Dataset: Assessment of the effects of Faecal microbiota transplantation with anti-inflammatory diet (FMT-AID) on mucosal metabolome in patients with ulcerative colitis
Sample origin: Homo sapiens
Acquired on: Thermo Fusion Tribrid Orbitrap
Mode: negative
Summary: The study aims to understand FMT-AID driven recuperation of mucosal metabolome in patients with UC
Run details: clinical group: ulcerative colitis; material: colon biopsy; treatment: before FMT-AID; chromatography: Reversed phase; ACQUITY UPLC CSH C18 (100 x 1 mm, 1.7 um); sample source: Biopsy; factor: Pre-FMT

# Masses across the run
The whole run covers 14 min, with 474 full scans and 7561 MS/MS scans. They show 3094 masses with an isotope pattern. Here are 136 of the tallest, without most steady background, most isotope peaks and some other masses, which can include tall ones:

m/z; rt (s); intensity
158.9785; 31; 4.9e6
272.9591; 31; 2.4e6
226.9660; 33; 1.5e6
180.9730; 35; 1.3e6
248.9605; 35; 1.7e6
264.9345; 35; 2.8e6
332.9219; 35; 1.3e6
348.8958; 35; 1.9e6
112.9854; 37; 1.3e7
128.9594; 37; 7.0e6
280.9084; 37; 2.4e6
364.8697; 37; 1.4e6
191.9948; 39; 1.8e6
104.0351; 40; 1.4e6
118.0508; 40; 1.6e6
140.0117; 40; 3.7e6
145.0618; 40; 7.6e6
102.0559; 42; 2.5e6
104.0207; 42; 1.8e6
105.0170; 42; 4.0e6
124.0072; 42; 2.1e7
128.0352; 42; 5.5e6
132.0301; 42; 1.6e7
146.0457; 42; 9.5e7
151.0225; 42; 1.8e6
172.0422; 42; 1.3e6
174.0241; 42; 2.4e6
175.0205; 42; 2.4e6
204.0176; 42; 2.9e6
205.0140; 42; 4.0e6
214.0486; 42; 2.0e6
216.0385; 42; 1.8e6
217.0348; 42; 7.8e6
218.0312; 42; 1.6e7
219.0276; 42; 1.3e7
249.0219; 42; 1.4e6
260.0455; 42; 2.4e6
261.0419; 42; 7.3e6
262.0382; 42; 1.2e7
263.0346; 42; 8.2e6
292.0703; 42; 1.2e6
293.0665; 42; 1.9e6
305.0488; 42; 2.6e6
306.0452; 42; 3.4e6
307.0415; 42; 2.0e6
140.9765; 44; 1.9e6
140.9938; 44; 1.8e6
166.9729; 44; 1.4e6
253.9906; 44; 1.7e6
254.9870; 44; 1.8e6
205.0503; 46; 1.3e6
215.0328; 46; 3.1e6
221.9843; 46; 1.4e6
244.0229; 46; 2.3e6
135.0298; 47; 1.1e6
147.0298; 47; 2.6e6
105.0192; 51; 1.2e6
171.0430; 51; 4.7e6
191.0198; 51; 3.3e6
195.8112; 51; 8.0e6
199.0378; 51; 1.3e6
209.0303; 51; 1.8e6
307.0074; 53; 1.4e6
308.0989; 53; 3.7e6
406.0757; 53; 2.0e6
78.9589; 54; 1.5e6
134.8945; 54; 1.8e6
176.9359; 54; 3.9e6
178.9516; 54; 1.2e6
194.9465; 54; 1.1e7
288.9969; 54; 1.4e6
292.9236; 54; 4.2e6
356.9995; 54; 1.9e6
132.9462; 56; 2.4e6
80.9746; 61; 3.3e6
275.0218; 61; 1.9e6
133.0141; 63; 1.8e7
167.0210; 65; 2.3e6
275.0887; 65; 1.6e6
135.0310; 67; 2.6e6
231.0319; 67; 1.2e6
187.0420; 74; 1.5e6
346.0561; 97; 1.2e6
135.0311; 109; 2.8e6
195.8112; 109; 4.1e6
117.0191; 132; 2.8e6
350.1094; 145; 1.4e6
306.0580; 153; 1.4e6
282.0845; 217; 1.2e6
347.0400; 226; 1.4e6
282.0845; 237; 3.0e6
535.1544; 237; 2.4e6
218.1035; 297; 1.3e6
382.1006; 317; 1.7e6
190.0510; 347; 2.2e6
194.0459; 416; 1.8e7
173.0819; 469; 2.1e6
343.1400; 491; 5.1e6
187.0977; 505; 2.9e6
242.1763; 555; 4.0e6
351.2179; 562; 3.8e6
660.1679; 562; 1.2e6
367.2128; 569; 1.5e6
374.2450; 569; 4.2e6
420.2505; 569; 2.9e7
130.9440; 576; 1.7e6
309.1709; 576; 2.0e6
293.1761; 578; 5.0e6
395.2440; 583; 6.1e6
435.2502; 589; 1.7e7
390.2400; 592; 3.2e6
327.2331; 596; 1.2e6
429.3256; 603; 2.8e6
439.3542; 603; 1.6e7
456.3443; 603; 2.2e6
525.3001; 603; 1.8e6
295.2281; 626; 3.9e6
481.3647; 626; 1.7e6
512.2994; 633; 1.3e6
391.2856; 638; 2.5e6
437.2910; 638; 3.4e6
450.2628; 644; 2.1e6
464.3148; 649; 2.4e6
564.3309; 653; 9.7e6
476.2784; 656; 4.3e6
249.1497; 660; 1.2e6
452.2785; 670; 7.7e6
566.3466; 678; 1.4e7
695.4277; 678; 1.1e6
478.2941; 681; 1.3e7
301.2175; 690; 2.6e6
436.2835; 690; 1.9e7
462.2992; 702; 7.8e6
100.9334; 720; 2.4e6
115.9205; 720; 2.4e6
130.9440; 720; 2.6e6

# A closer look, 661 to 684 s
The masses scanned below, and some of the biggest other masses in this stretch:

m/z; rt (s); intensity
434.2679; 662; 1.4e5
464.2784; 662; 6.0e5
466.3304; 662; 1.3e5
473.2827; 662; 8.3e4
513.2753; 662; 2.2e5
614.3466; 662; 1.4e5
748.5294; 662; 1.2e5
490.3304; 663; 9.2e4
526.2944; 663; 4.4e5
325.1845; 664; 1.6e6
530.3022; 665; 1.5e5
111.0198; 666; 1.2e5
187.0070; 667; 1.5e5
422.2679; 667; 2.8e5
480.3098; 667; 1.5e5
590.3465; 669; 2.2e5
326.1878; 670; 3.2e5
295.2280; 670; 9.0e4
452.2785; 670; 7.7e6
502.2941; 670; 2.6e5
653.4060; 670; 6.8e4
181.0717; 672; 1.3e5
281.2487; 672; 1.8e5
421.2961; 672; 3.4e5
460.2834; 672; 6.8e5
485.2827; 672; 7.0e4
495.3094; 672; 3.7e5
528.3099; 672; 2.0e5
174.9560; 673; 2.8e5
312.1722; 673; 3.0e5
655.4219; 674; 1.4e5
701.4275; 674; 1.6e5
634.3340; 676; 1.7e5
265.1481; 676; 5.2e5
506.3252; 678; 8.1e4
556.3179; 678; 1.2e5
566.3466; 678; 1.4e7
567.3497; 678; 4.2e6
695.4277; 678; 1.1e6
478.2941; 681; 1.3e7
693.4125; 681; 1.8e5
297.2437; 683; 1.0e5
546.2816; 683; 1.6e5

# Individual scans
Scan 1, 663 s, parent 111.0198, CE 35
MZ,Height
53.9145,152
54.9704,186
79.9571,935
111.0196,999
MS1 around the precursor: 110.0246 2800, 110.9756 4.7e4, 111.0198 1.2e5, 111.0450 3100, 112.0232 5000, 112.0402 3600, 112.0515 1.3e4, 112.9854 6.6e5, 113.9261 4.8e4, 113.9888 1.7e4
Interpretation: Reads as inorganic or metal-containing ion. This scan alone may not settle the call. Confidence 0.78.

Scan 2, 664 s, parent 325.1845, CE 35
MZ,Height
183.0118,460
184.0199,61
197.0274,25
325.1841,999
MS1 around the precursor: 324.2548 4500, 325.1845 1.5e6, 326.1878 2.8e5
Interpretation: Tentatively 4-dodecan-6-ylbenzenesulfonic acid, CCCCCCC(CCCCC)c1ccc(S(=O)(=O)O)cc1 or a related isomer (C18H30O3S, [M-H]-). Confidence 0.52. Likely class: Benzene and substituted derivatives.
Peaks:
m/z 325.1841 precursor
m/z 197.0274 C9H9O3S- (C9H20 lost)
m/z 184.0199 C8H8O3S-•
m/z 183.0118 C8H7O3S- (C10H22 lost)

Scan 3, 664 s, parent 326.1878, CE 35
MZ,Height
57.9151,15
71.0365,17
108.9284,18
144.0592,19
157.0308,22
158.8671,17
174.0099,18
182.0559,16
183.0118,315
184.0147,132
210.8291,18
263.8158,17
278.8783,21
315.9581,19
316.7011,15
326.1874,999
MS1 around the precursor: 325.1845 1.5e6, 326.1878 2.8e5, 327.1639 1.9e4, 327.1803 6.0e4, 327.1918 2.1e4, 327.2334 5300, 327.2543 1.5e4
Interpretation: Tentatively 4-dodecan-6-ylbenzenesulfonic acid, CCCCCCC(CCCCC)c1ccc(S(=O)(=O)O)cc1 or a related isomer (C18H30O3S, [M-H]-). Confidence 0.51. Likely class: Benzene and substituted derivatives. The selected precursor is its M+1 isotope peak.

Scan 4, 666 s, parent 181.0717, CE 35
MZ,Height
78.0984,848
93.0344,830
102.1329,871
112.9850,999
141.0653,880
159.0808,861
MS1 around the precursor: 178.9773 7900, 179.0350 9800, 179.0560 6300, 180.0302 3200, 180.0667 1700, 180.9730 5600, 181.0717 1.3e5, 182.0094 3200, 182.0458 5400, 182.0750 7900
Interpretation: Best ion formula, uncertain: C6H13O6-. Much of the strong signal is not assigned to this ion.

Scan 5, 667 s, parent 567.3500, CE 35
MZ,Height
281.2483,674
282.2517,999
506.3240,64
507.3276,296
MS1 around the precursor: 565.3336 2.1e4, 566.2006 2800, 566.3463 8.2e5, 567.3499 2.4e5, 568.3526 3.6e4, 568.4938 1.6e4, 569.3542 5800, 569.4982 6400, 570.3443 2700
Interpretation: Composition C27H53NO9P-; not identified further. The selected precursor is its M+1 isotope peak.

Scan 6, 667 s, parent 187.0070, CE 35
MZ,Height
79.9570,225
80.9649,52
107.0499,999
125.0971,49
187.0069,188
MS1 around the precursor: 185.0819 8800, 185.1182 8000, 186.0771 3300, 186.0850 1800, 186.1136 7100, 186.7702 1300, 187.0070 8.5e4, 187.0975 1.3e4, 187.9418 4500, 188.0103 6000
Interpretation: [M-H]- of C7H8O4S, probably p-Cresol sulfate, Cc1ccc(OS(=O)(=O)O)cc1. Confidence 0.73. Likely class: Organic sulfuric acids and derivatives.
Chance of each structure for C7H8O4S [M-H]-:
p-Cresol sulfate, Cc1ccc(OS(=O)(=O)O)cc1 0.73
o-cresol sulfate, Cc1ccccc1OS(=O)(=O)O 0.05
something else 0.22
Peaks:
m/z 187.0069 precursor
m/z 107.0499 C7H7O- (SO3 lost)
m/z 80.9649 HO3S- (C7H6O lost)

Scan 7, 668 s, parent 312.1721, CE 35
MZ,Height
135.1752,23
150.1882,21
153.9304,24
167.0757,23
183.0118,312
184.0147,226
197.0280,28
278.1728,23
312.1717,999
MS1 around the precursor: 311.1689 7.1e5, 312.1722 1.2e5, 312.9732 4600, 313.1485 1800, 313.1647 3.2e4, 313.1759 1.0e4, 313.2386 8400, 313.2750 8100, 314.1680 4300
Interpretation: Ion C17H27O3S-, likely [M-H]- of C17H28O3S; structure open. Confidence 0.93. Likely class: Benzene and substituted derivatives. The selected precursor is its M+1 isotope peak.

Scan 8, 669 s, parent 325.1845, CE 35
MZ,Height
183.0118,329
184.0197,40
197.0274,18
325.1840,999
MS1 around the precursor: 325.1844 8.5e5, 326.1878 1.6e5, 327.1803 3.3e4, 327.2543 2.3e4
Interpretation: Tentatively 4-dodecan-6-ylbenzenesulfonic acid, CCCCCCC(CCCCC)c1ccc(S(=O)(=O)O)cc1 or a related isomer (C18H30O3S, [M-H]-). Confidence 0.52. Likely class: Benzene and substituted derivatives.
Peaks:
m/z 325.1840 precursor
m/z 197.0274 C9H9O3S- (C9H20 lost)
m/z 184.0197 C8H8O3S-•
m/z 183.0118 C8H7O3S- (C10H22 lost)

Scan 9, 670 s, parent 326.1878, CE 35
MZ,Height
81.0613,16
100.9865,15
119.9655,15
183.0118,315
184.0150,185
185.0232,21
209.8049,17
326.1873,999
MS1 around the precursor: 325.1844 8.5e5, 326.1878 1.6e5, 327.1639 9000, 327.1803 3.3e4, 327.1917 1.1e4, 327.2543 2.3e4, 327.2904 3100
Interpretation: Tentatively 4-dodecan-6-ylbenzenesulfonic acid, CCCCCCC(CCCCC)c1ccc(S(=O)(=O)O)cc1 or a related isomer (C18H30O3S, [M-H]-). Confidence 0.51. Likely class: Benzene and substituted derivatives. The selected precursor is its M+1 isotope peak.

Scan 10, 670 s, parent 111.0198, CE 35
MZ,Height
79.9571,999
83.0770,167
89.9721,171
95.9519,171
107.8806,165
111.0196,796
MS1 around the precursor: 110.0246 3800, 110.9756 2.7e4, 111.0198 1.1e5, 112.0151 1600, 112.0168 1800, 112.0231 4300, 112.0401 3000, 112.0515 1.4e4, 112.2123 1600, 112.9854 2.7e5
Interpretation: Reads as inorganic or metal-containing ion. Confidence 0.65.

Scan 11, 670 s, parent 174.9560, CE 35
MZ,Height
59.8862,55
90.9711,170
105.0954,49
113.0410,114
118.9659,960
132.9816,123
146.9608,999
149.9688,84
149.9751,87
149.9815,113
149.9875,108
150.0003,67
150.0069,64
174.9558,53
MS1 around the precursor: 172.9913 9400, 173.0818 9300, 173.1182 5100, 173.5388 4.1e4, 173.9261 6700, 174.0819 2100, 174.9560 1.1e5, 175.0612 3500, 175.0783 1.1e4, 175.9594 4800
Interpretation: Probably not a sample metabolite as such: calcium adduct ion, CaC3H3O6-. Confidence 0.89.

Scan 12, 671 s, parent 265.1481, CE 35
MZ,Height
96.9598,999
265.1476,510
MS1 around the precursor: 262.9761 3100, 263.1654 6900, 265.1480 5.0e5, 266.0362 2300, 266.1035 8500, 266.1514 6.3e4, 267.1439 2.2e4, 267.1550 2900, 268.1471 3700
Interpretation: Ion C12H25O4S-, likely [M-H]- of C12H26O4S; structure open. Confidence 0.86. Likely class: Organic sulfuric acids and derivatives.
Peaks:
m/z 265.1476 precursor
m/z 96.9598 HO4S- (C12H24 lost)

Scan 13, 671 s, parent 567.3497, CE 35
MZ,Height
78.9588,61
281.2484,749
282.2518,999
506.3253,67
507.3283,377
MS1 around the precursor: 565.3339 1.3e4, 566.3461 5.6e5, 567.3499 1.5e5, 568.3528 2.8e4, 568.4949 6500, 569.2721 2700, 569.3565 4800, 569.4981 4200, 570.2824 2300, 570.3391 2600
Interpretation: Composition C27H53NO9P-; not identified further. The selected precursor is its M+1 isotope peak.

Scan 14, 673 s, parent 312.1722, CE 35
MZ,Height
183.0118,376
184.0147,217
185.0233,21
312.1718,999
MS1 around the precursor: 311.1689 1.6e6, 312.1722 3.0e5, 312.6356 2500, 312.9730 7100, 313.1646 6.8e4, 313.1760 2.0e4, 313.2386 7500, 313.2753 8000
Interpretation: Ion C17H27O3S-, likely [M-H]- of C17H28O3S; structure open. Confidence 0.93. Likely class: Benzene and substituted derivatives. The selected precursor is its M+1 isotope peak.

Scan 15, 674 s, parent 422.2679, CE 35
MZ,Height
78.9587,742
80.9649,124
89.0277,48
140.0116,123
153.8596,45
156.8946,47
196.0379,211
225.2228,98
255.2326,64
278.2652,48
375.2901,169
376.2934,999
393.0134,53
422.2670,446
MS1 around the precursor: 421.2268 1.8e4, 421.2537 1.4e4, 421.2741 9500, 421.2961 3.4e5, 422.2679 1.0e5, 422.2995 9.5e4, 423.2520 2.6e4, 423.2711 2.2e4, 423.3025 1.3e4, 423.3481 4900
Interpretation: Composition C20H41NO6P-; not identified further. This scan alone may not settle the call.

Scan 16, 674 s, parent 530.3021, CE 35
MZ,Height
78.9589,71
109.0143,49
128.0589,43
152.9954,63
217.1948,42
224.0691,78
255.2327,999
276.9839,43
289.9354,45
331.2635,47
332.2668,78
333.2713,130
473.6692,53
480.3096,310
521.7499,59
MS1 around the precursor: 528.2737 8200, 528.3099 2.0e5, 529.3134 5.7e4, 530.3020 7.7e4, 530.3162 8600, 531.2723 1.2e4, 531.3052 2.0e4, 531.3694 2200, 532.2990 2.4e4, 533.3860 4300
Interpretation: Probably LPC 16:0, C24H50NO7P, as [M+Cl]-. Confidence 0.81.
Peaks:
m/z 331.2635 C22H35O2-
m/z 255.2327 C16H31O2-
m/z 217.1948 C16H25-

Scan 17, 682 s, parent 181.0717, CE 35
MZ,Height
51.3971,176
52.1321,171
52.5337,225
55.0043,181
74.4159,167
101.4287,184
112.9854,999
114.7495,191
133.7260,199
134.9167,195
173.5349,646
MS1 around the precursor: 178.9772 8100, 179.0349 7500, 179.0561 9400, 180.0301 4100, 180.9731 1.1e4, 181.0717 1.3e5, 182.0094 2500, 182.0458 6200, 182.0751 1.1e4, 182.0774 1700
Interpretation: Best ion formula, uncertain: C6H13O6-. Much of the strong signal is not assigned to this ion.

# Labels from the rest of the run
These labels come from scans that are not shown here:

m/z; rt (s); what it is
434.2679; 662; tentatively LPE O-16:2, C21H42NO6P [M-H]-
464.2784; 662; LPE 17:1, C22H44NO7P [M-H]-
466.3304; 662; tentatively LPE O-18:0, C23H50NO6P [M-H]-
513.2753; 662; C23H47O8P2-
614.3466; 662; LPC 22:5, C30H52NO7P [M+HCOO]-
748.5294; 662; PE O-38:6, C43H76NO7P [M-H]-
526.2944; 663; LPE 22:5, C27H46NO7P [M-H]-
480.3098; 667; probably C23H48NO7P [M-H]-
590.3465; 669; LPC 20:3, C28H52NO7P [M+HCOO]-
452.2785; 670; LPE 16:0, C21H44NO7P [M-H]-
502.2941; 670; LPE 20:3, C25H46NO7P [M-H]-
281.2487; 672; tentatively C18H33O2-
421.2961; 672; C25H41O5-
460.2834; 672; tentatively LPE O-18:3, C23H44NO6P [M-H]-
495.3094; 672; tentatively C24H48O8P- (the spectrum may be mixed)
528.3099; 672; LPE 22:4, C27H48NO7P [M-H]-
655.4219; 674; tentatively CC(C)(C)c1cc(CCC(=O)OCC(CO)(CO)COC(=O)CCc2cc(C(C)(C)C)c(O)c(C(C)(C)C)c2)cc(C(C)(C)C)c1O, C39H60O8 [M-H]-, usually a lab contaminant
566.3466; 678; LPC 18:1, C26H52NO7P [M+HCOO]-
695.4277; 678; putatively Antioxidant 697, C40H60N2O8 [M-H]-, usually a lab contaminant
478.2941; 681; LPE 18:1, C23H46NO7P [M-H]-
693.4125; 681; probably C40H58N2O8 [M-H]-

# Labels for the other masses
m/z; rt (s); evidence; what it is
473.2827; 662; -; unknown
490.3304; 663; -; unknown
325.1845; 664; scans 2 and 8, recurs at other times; tentatively 4-dodecan-6-ylbenzenesulfonic acid or an isomer, C18H30O3S [M-H]-, usually a lab contaminant (perhaps background, or a peak's tail)
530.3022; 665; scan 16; likely LPC 16:0, C24H50NO7P [M+Cl]-
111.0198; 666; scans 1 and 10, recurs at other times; probably an inorganic or metal-containing ion (perhaps background, or a peak's tail)
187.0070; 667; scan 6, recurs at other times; likely p-Cresol sulfate, C7H8O4S [M-H]- (perhaps background, or a peak's tail)
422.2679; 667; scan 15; probably C20H41NO6P-
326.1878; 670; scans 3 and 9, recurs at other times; perhaps an isotope peak of C18H29O3S- (perhaps background, or a peak's tail)
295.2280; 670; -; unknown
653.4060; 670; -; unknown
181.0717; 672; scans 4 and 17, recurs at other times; tentatively C6H13O6- (the spectrum may be mixed) (perhaps background, or a peak's tail)
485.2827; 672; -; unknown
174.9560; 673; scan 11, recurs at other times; probably a calcium adduct ion (perhaps background, or a peak's tail)
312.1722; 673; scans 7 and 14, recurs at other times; perhaps an isotope peak of C17H27O3S- (perhaps background, or a peak's tail)
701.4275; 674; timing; probably [M+HCOO]- of the molecule that gives 655.4219 (C39H60O8), usually a lab contaminant
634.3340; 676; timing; probably [M+HCOO+HCOONa]- of the molecule that gives 566.3466 (LPC 18:1)
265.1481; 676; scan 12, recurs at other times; probably C12H26O4S [M-H]- (perhaps background, or a peak's tail)
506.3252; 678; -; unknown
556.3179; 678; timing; probably [M+Cl]- of the molecule that gives 566.3466 (LPC 18:1)
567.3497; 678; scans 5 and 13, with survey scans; probably an isotope peak of 566.3466
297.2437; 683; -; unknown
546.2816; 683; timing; probably [M-H+HCOONa]- of the molecule that gives 478.2941 (LPE 18:1)

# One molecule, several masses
- At 674 s, 2 masses probably come from one molecule, tentatively CC(C)(C)c1cc(CCC(=O)OCC(CO)(CO)COC(=O)CCc2cc(C(C)(C)C)c(O)c(C(C)(C)C)c2)cc(C(C)(C)C)c1O (C39H60O8), usually a lab contaminant: 655.4219 [M-H]- and 701.4275 [M+HCOO]-.
- At 678 s, 3 masses probably come from one molecule, LPC 18:1 (C26H52NO7P): 566.3466 [M+HCOO]-, 556.3179 [M+Cl]- and 634.3340 [M+HCOO+HCOONa]-.
- At 681 s, 2 masses probably come from one molecule, LPE 18:1 (C23H46NO7P): 478.2941 [M-H]- and 546.2816 [M-H+HCOONa]-.